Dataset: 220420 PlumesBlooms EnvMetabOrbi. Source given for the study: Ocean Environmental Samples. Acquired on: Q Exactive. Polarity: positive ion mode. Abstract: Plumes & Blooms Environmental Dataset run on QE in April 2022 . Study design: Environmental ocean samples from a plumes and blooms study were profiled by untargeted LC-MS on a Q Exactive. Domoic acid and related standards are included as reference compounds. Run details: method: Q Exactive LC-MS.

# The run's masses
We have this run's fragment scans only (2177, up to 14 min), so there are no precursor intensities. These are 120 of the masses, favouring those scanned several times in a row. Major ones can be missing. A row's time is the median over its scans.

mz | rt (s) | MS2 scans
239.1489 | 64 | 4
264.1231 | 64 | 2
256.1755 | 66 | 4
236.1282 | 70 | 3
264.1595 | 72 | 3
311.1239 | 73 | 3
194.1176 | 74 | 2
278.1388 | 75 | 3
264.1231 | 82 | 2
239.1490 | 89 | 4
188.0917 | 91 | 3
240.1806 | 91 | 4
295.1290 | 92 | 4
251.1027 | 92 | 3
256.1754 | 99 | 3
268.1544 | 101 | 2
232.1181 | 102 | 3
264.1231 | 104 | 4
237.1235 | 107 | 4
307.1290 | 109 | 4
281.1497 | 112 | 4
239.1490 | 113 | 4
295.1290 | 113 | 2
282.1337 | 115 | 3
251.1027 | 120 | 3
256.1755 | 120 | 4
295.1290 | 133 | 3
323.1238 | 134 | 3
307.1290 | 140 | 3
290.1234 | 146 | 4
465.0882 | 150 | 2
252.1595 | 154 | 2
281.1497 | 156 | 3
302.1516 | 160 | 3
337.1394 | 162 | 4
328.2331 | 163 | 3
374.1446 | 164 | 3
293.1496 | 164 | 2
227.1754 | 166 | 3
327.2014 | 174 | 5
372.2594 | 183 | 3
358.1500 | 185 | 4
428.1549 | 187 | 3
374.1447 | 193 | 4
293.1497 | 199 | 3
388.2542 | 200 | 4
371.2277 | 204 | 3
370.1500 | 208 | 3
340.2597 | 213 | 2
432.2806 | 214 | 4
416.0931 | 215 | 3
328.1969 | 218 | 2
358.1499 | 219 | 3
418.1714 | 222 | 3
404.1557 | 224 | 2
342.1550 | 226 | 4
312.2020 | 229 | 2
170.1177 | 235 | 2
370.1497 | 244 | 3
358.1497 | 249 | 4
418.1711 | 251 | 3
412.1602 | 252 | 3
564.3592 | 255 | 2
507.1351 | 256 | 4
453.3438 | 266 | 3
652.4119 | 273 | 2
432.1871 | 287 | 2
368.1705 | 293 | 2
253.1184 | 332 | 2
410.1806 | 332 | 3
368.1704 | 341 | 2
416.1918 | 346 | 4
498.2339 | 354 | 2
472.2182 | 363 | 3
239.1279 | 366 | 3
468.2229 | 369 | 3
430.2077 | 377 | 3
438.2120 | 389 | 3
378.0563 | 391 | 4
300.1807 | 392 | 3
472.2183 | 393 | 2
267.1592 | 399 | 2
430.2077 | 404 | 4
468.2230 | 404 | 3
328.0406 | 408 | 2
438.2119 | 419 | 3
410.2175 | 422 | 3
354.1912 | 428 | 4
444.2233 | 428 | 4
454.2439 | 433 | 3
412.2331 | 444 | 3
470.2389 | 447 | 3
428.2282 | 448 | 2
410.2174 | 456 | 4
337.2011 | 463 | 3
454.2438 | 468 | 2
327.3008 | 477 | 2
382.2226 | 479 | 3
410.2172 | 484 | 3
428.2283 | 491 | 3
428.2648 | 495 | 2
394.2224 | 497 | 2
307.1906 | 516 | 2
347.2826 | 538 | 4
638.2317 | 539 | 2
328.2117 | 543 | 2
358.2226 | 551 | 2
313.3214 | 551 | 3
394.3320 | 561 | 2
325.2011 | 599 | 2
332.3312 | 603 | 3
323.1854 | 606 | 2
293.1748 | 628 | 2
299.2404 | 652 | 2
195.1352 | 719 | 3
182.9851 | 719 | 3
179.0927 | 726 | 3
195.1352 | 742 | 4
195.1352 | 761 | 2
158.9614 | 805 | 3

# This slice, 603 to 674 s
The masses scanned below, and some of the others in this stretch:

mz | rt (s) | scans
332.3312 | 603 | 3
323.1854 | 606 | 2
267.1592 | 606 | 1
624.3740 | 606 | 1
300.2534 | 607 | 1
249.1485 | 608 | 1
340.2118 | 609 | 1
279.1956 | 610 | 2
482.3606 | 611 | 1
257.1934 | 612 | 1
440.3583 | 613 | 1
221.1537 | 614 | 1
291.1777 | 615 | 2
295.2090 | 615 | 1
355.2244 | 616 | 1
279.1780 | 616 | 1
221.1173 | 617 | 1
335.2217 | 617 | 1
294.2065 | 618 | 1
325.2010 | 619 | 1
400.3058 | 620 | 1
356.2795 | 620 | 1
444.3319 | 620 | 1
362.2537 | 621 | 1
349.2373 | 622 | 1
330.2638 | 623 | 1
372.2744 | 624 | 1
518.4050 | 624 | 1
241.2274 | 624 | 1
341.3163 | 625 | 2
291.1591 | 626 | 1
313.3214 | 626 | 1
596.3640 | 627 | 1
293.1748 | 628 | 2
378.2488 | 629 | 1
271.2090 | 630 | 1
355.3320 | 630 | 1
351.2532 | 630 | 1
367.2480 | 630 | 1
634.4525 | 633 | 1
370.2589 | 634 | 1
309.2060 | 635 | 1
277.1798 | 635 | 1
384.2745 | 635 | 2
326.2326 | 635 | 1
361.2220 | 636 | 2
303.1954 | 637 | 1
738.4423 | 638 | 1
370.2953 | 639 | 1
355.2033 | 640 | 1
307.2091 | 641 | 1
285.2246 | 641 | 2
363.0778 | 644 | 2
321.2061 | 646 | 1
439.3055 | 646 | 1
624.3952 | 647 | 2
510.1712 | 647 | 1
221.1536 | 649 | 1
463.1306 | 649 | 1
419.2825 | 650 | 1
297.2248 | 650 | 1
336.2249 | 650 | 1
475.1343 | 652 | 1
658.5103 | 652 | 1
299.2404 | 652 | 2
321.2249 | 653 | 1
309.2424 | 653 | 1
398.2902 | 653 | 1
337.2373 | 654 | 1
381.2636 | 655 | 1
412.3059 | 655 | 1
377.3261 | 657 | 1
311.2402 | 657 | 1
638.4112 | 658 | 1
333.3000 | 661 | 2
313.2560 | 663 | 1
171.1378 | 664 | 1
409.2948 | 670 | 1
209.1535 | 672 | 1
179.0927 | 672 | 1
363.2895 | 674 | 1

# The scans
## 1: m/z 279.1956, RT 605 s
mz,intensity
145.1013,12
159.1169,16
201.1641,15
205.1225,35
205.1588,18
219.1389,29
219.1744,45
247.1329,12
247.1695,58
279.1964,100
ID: The ion is C17H27O3+.
Assigned peaks:
m/z 279.1964 precursor
m/z 247.1695 C16H23O2+ loss of CH4O
m/z 219.1744 C15H23O+ loss of C2H4O2
m/z 219.1389 C14H19O2+ loss of C3H8O
m/z 205.1588 C14H21O+ loss of C3H6O2
m/z 205.1225 C13H17O2+ loss of C4H10O
m/z 201.1641 C15H21+ loss of C2H6O3
m/z 159.1169 C12H15+
m/z 145.1013 C11H13+

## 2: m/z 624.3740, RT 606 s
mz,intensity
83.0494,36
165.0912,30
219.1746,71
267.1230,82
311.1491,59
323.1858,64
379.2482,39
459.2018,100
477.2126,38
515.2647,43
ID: Ion C33H54NO10+, likely [M+NH4]+ of C33H50O10; structure open.
Assigned peaks:
m/z 379.2482 C22H35O5+
m/z 323.1858 C18H27O5+
m/z 311.1491 C16H23O6+
m/z 267.1230 C14H19O5+
m/z 219.1746 C15H23O+
m/z 165.0912 C10H13O2+
m/z 83.0494 C5H7O+

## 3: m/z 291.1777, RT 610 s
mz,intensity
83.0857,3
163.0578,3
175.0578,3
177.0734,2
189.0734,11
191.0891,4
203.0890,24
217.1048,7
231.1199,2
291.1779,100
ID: Ion formula probably C18H27OS+.
Assigned peaks:
m/z 291.1779 precursor
m/z 231.1199 C15H19S+ loss of C3H8O
m/z 217.1048 C14H17S+ loss of C4H10O
m/z 203.0890 C13H15S+ loss of C5H12O
m/z 191.0891 C12H15S+
m/z 189.0734 C12H13S+
m/z 177.0734 C11H13S+
m/z 175.0578 C11H11S+
m/z 163.0578 C10H11S+
m/z 83.0857 C6H11+

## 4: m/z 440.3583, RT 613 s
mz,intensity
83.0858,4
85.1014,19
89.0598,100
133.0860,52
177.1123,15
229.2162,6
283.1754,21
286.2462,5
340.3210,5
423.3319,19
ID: Ion C22H50NO7+, likely [M+NH4]+ of C22H46O7; structure open.
Assigned peaks:
m/z 423.3319 C22H47O7+ loss of NH3
m/z 340.3210 C21H42NO2+
m/z 283.1754 C12H27O7+
m/z 229.2162 C14H29O2+
m/z 177.1123 C8H17O4+
m/z 133.0860 C6H13O3+
m/z 89.0598 C4H9O2+
m/z 85.1014 C6H13+
Ranked candidates for C22H46O7 [M+NH4]+:
45% CCCCCCCCCCOCCOCCOCCOCCOCCOCCO
6% CC(C)CCCCCCCOCCOCCOCCOCCOCCOCCO
49% other

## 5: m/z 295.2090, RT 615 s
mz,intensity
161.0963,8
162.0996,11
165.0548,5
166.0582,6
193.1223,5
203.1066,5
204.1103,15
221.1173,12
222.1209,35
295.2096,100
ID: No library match. No formula scored well.

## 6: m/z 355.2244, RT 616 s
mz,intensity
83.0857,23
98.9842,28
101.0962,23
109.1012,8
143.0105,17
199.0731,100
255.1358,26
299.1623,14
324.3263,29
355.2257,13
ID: Ion C16H36O6P+, likely [M+H]+ of C16H35O6P; structure open.
Assigned peaks:
m/z 355.2257 precursor
m/z 299.1623 C12H28O6P+ loss of C4H8
m/z 255.1358 C10H24O5P+
m/z 199.0731 C6H16O5P+
m/z 143.0105 C2H8O5P+
m/z 109.1012 C8H13+
m/z 101.0962 C6H13O+
m/z 98.9842 H4O4P+
m/z 83.0857 C6H11+
Ranked candidates for C16H35O6P [M+H]+:
22% CCCCOCCOP(=O)(OCCCC)OCCOCCCC (in silico)
78% other

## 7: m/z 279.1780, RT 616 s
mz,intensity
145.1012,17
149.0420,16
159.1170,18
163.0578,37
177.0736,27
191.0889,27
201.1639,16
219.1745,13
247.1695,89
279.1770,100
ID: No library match. No formula scored well. Low-mass fragments fit 159.1170 C12H15+, 145.1012 C11H13+.

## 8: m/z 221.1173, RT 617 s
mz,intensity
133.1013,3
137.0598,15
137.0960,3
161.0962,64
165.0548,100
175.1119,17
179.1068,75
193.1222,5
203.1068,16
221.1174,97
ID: The ion is C13H17O3+.
Assigned peaks:
m/z 221.1174 precursor
m/z 203.1068 C13H15O2+ loss of H2O
m/z 193.1222 C12H17O2+ loss of CO
m/z 179.1068 C11H15O2+ loss of C2H2O
m/z 175.1119 C12H15O+ loss of CH2O2
m/z 165.0548 C9H9O3+ loss of C4H8
m/z 161.0962 C11H13O+ loss of C2H4O2
m/z 137.0598 C8H9O2+ loss of C5H8O

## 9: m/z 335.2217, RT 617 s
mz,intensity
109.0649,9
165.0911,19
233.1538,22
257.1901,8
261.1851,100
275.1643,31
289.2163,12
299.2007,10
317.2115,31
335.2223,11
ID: The ion is C20H31O4+.
Assigned peaks:
m/z 335.2223 precursor
m/z 317.2115 C20H29O3+ loss of H2O
m/z 299.2007 C20H27O2+ loss of 2 H2O
m/z 289.2163 C19H29O2+ loss of CH2O2
m/z 275.1643 C17H23O3+ loss of C3H8O
m/z 261.1851 C17H25O2+ loss of C3H6O2
m/z 257.1901 C18H25O+ loss of C2H6O3
m/z 233.1538 C15H21O2+
m/z 165.0911 C10H13O2+
m/z 109.0649 C7H9O+

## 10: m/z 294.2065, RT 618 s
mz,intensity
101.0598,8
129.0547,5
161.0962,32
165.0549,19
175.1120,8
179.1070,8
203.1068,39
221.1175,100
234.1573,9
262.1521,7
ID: The ion is C17H28NO3+.
Assigned peaks:
m/z 221.1175 C13H17O3+ loss of C4H11N
m/z 179.1070 C11H15O2+
m/z 175.1120 C12H15O+
m/z 165.0549 C9H9O3+
m/z 161.0962 C11H13O+
m/z 129.0547 C6H9O3+
m/z 101.0598 C5H9O2+

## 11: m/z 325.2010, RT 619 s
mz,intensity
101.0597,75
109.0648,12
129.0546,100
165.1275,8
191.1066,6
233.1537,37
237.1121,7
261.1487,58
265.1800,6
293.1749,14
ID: The ion is C18H29O5+.
Assigned peaks:
m/z 293.1749 C17H25O4+ loss of CH4O
m/z 265.1800 C16H25O3+ loss of C2H4O2
m/z 261.1487 C16H21O3+
m/z 237.1121 C13H17O4+ loss of C5H12O
m/z 233.1537 C15H21O2+ loss of C3H8O3
m/z 191.1066 C12H15O2+
m/z 165.1275 C11H17O+
m/z 129.0546 C6H9O3+
m/z 109.0648 C7H9O+
m/z 101.0597 C5H9O2+

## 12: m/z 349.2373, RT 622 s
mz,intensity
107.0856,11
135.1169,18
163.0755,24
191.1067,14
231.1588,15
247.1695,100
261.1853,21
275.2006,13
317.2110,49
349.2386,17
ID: Ion C21H33O4+, likely [M+H]+ of C21H32O4; structure open.
Assigned peaks:
m/z 349.2386 precursor
m/z 317.2110 C20H29O3+ loss of CH4O
m/z 275.2006 C18H27O2+ loss of C3H6O2
m/z 261.1853 C17H25O2+ loss of C4H8O2
m/z 247.1695 C16H23O2+
m/z 231.1588 C12H23O4+
m/z 191.1067 C12H15O2+
m/z 163.0755 C10H11O2+
m/z 135.1169 C10H15+
m/z 107.0856 C8H11+

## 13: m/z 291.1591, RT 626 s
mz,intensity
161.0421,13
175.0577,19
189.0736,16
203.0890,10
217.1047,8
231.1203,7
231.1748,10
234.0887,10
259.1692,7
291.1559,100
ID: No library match. No formula scored well.

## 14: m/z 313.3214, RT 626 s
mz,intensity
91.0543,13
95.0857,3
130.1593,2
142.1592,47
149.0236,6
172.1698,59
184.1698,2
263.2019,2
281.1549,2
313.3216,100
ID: Ion C19H41N2O+, likely [M+H]+ of C19H40N2O; structure open.
Assigned peaks:
m/z 313.3216 precursor
m/z 172.1698 C10H22NO+
m/z 142.1592 C9H20N+
m/z 95.0857 C7H11+
m/z 91.0543 C7H7+

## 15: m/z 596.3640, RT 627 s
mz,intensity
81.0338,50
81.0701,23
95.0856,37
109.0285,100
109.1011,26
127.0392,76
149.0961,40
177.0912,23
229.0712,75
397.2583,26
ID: Ion formula probably C28H54NO12+. The call may need more than this one scan.
Assigned peaks:
m/z 229.0712 C10H13O6+
m/z 177.0912 C11H13O2+
m/z 149.0961 C10H13O+
m/z 127.0392 C6H7O3+
m/z 109.1011 C8H13+
m/z 109.0285 C6H5O2+
m/z 95.0856 C7H11+
m/z 81.0701 C6H9+
m/z 81.0338 C5H5O+

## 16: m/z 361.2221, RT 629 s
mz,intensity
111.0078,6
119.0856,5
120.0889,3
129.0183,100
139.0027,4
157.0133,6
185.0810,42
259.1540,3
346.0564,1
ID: C18H32O7, seen as [M+H]+. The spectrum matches Tributyl citrate, CCCCOC(=O)CC(O)(CC(=O)OCCCC)C(=O)OCCCC (MSI level 2). Regioisomers cannot be ruled out by MS2.
Assigned peaks:
m/z 185.0810 C9H13O4+
m/z 157.0133 C6H5O5+
m/z 129.0183 C5H5O4+
m/z 111.0078 C5H3O3+

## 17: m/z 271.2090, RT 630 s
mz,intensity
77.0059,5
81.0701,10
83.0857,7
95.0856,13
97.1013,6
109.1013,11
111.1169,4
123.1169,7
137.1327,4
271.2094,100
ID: Ion C16H31OS+, likely [M+H]+ of C16H30OS; structure open.
Assigned peaks:
m/z 271.2094 precursor
m/z 137.1327 C10H17+
m/z 123.1169 C9H15+
m/z 111.1169 C8H15+
m/z 109.1013 C8H13+
m/z 97.1013 C7H13+
m/z 95.0856 C7H11+
m/z 83.0857 C6H11+
m/z 81.0701 C6H9+
m/z 77.0059 C2H5OS+

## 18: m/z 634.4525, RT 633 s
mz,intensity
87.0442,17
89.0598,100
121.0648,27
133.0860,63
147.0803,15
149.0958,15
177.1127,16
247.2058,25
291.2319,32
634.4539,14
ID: C33H60O10, [M+NH4]+: Nonoxynol-9 or an isomer (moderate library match). C(COCCOCCOCCOCCOCCOc1ccc(CCCCCCCCC)cc1)OCCOCCOCCO.
Assigned peaks:
m/z 634.4539 precursor
m/z 291.2319 C19H31O2+
m/z 247.2058 C17H27O+
m/z 177.1127 C8H17O4+
m/z 149.0958 C10H13O+
m/z 147.0803 C10H11O+
m/z 133.0860 C6H13O3+
m/z 121.0648 C8H9O+
m/z 89.0598 C4H9O2+
m/z 87.0442 C4H7O2+

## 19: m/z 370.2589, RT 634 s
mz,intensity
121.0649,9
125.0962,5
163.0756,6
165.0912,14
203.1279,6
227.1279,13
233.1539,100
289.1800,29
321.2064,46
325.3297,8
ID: Ion C20H36NO5+, likely [M+NH4]+ of C20H32O5; structure open.
Assigned peaks:
m/z 321.2064 C19H29O4+
m/z 289.1800 C18H25O3+
m/z 227.1279 C12H19O4+
m/z 203.1279 C10H19O4+
m/z 165.0912 C10H13O2+
m/z 163.0756 C10H11O2+
m/z 125.0962 C8H13O+
m/z 121.0649 C8H9O+

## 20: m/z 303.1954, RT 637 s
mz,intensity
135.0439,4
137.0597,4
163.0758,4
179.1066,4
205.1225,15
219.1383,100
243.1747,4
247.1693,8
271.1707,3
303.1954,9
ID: The ion is C19H27O3+.
Assigned peaks:
m/z 303.1954 precursor
m/z 247.1693 C16H23O2+ loss of C3H4O
m/z 243.1747 C17H23O+ loss of C2H4O2
m/z 219.1383 C14H19O2+ loss of C5H8O
m/z 205.1225 C13H17O2+ loss of C6H10O
m/z 163.0758 C10H11O2+
m/z 137.0597 C8H9O2+

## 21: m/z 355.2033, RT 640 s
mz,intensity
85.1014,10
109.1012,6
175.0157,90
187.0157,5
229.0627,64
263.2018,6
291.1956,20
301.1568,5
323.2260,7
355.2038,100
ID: Ion C19H32O4P+, likely [M+H]+ of C19H31O4P; structure open. This scan alone may not settle the call.
Assigned peaks:
m/z 355.2038 precursor
m/z 301.1568 C15H26O4P+ loss of C4H6
m/z 229.0627 C10H14O4P+
m/z 187.0157 C7H8O4P+
m/z 175.0157 C6H8O4P+
m/z 109.1012 C8H13+
m/z 85.1014 C6H13+

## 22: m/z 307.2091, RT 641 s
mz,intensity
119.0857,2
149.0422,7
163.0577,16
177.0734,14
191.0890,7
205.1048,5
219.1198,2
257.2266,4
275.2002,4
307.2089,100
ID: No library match. Candidate ion formulas, none certain: C19H31OS+ 0.84. Assuming C19H31OS+: fragment formulas: 257.2266 C19H29+, 219.1198 C14H19S+, 205.1048 C13H17S+, 191.0890 C12H15S+, 177.0734 C11H13S+, 163.0577 C10H11S+, 149.0422 C9H9S+, 119.0857 C9H11+.

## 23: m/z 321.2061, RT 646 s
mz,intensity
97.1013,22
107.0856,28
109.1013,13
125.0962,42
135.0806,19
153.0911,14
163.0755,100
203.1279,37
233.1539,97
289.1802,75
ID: Ion C19H29O4+, likely [M+H]+ of C19H28O4; structure open.
Assigned peaks:
m/z 289.1802 C18H25O3+ loss of CH4O
m/z 233.1539 C15H21O2+ loss of C4H8O2
m/z 203.1279 C10H19O4+
m/z 163.0755 C10H11O2+
m/z 153.0911 C9H13O2+
m/z 135.0806 C9H11O+
m/z 125.0962 C8H13O+
m/z 109.1013 C8H13+
m/z 107.0856 C8H11+
m/z 97.1013 C7H13+

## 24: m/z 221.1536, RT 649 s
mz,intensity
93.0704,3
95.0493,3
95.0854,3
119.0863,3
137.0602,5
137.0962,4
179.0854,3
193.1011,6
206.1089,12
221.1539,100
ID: The ion is C14H21O2+.
Assigned peaks:
m/z 221.1539 precursor
m/z 137.0962 C9H13O+ loss of C5H8O
m/z 137.0602 C8H9O2+ loss of C6H12
m/z 119.0863 C9H11+
m/z 95.0854 C7H11+
m/z 95.0493 C6H7O+
m/z 93.0704 C7H9+
Ranked candidates for C14H20O2 [M+H]+:
27% Hexyl phenylacetate, CCCCCCOC(=O)Cc1ccccc1
3% 6,6,10-trimethylundeca-3,8,10-triene-2,7-dione, C=C(C)C=CC(=O)C(C)(C)CC=CC(C)=O
70% other

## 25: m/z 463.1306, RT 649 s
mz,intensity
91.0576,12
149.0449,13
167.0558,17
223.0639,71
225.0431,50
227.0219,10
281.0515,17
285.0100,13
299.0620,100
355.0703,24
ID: [M+H-2H2O]+ of C23H25F3N2O5S; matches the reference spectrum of C1c2cccc(S(=O)(=O)N3C(C)CN(c4ccc(OC(F)(F)F)cc4)CC3C)c2CC1C(=O)O. Regioisomers cannot be ruled out by MS2.
Assigned peaks:
m/z 299.0620 C16H9F2N2O2+
m/z 281.0515 C16H7F2N2O+
m/z 91.0576 C4H11S+

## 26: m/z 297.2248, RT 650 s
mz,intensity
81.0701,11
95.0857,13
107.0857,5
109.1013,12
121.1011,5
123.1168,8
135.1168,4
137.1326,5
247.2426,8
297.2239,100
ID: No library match. Candidate ion formulas, none certain: C18H33OS+ 0.32. Low-mass fragments fit 137.1326 C10H17+, 135.1168 C10H15+, 123.1168 C9H15+, 121.1011 C9H13+, 109.1013 C8H13+, 107.0857 C8H11+, 95.0857 C7H11+, 81.0701 C6H9+.

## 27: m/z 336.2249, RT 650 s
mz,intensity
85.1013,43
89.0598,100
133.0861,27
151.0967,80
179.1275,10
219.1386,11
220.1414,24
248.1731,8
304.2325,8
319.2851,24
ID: Ion C20H31O4+, likely [M+H]+ of C20H30O4; structure open. The selected precursor is its M+1 isotope peak.

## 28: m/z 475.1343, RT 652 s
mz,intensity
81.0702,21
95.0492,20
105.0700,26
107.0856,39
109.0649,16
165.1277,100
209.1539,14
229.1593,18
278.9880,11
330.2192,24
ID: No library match. Candidate ion formulas, none certain: C22H23N2O10+ 0.18. Low-mass fragments fit 165.1277 C11H17O+, 109.0649 C7H9O+, 107.0856 C8H11+, 105.0700 C8H9+, 95.0492 C6H7O+, 81.0702 C6H9+.

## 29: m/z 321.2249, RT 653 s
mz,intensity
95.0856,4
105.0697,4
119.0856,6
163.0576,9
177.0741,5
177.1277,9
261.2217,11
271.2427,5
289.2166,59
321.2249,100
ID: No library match. No formula scored well. Low-mass fragments fit 119.0856 C9H11+, 105.0697 C8H9+, 95.0856 C7H11+.

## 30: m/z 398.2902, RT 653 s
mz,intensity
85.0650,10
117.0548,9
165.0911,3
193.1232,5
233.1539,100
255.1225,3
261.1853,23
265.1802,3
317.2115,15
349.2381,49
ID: Ion formula probably C22H40NO5+. Much of the strong signal is not assigned to this ion.

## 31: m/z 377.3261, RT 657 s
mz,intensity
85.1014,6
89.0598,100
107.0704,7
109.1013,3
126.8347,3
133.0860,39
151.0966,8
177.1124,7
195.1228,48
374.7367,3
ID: Ion C21H45O5+, likely [M+H]+ of C21H44O5; structure open.
Assigned peaks:
m/z 195.1228 C8H19O5+
m/z 151.0966 C6H15O4+
m/z 107.0704 C4H11O3+
m/z 85.1014 C6H13+
Ranked candidates for C21H44O5 [M+H]+:
46% 2-[2-[2-(2-tridecoxyethoxy)ethoxy]ethoxy]ethanol, CCCCCCCCCCCCCOCCOCCOCCOCCO
3% 2-[2-[2-[2-(11-methyldodecoxy)ethoxy]ethoxy]ethoxy]ethanol, CC(C)CCCCCCCCCCOCCOCCOCCOCCO
51% other

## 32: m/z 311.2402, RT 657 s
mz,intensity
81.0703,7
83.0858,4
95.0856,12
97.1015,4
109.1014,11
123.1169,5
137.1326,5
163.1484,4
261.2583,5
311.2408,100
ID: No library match. Candidate ion formulas, none certain: C19H35OS+ 0.26. Low-mass fragments fit 163.1484 C12H19+, 137.1326 C10H17+, 123.1169 C9H15+, 109.1014 C8H13+, 97.1015 C7H13+, 95.0856 C7H11+, 83.0858 C6H11+, 81.0703 C6H9+.

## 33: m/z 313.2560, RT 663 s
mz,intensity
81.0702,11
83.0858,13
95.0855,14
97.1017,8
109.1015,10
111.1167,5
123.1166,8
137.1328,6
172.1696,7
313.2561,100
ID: Ion formula probably C19H37OS+.
Assigned peaks:
m/z 313.2561 precursor
m/z 137.1328 C10H17+
m/z 123.1166 C9H15+
m/z 111.1167 C8H15+
m/z 109.1015 C8H13+
m/z 97.1017 C7H13+
m/z 95.0855 C7H11+
m/z 83.0858 C6H11+
m/z 81.0702 C6H9+

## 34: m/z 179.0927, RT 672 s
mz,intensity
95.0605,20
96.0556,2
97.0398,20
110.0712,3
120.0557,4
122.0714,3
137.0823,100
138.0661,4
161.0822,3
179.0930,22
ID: The ion is C8H11N4O+.
Assigned peaks:
m/z 179.0930 precursor
m/z 138.0661 C6H8N3O+ loss of C2H3N
m/z 137.0823 C6H9N4+ loss of C2H2O
m/z 97.0398 C4H5N2O+ loss of C4H6N2
m/z 95.0605 C5H7N2+ loss of C3H4N2O

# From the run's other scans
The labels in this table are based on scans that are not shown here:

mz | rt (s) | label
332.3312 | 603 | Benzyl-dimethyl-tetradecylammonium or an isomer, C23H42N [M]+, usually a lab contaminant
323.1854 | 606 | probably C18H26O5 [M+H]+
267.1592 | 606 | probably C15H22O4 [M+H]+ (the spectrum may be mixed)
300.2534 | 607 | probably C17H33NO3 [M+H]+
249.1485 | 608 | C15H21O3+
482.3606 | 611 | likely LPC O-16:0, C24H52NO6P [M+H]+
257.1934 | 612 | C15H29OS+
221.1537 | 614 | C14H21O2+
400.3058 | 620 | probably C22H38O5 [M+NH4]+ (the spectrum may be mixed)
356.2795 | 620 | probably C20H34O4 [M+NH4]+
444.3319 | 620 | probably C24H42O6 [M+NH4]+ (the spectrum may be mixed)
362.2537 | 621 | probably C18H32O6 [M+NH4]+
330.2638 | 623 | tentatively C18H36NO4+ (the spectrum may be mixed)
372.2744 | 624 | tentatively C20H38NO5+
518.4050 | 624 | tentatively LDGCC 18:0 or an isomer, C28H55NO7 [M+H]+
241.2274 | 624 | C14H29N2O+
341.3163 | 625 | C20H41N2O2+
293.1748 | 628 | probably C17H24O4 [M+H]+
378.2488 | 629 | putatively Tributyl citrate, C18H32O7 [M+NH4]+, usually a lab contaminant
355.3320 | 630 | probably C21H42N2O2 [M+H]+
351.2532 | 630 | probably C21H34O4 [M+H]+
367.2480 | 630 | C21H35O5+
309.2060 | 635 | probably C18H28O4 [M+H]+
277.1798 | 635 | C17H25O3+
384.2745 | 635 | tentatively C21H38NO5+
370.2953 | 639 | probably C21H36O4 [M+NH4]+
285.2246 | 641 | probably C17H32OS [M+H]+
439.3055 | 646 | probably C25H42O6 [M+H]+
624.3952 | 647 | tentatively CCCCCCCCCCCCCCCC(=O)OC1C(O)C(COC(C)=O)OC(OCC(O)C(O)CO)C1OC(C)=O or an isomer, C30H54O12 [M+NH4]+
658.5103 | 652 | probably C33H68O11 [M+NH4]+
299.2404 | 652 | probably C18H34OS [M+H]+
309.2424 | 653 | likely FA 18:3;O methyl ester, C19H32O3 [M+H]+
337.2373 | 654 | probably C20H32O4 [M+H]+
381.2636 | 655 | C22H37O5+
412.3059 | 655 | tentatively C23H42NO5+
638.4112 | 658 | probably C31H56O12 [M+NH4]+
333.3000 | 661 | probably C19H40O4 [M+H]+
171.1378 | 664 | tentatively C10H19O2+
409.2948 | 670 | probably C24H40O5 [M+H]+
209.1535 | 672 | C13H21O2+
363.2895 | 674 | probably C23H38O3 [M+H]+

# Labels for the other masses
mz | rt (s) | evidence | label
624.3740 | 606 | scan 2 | probably C33H50O10 [M+NH4]+
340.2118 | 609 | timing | probably [M+NH4]+ of the molecule that gives 323.1854 (C18H26O5)
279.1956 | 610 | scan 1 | C17H27O3+
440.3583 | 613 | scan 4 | probably C22H46O7 [M+NH4]+
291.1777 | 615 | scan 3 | tentatively C18H27OS+
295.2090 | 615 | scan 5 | not assigned
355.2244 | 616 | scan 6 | probably C16H35O6P [M+H]+
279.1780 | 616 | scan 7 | not assigned
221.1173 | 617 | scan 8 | C13H17O3+
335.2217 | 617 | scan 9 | C20H31O4+
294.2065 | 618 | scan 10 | C17H28NO3+
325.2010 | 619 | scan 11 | C18H29O5+
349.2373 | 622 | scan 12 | probably C21H32O4 [M+H]+
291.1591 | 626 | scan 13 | not assigned
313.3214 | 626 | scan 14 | probably C19H40N2O [M+H]+
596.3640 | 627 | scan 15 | tentatively C28H54NO12+
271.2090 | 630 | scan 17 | probably C16H30OS [M+H]+
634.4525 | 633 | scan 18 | tentatively Nonoxynol-9 or an isomer, C33H60O10 [M+NH4]+, usually a lab contaminant
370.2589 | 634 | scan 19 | probably C20H32O5 [M+NH4]+
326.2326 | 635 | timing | probably [M+NH4]+ of the molecule that gives 309.2060 (C18H28O4)
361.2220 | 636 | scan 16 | putatively Tributyl citrate, C18H32O7 [M+H]+, usually a lab contaminant
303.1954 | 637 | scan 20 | C19H27O3+
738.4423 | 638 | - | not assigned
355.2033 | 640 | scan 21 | probably C19H31O4P [M+H]+
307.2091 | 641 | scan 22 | not assigned
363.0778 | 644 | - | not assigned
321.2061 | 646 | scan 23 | probably C19H28O4 [M+H]+
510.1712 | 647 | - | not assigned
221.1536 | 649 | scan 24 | C14H21O2+
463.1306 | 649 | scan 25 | putatively CC1CN(c2ccc(OC(F)(F)F)cc2)CC(C)N1S(=O)(=O)c1cccc2c1CC(C(=O)O)C2, C23H25F3N2O5S [M+H-2H2O]+
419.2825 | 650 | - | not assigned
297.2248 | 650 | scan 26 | not assigned
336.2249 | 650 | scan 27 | perhaps an isotope peak of C20H31O4+
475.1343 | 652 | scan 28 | not assigned
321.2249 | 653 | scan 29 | not assigned
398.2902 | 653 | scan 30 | tentatively C22H40NO5+ (the spectrum may be mixed)
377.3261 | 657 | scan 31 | probably C21H44O5 [M+H]+
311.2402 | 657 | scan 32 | not assigned
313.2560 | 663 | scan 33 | tentatively C19H37OS+
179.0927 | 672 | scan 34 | C8H11N4O+

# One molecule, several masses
- At 606 s, 2 masses probably come from one molecule, C18H26O5: 323.1854 [M+H]+ and 340.2118 [M+NH4]+.
- At 635 s, 2 masses probably come from one molecule, C18H28O4: 309.2060 [M+H]+ and 326.2326 [M+NH4]+.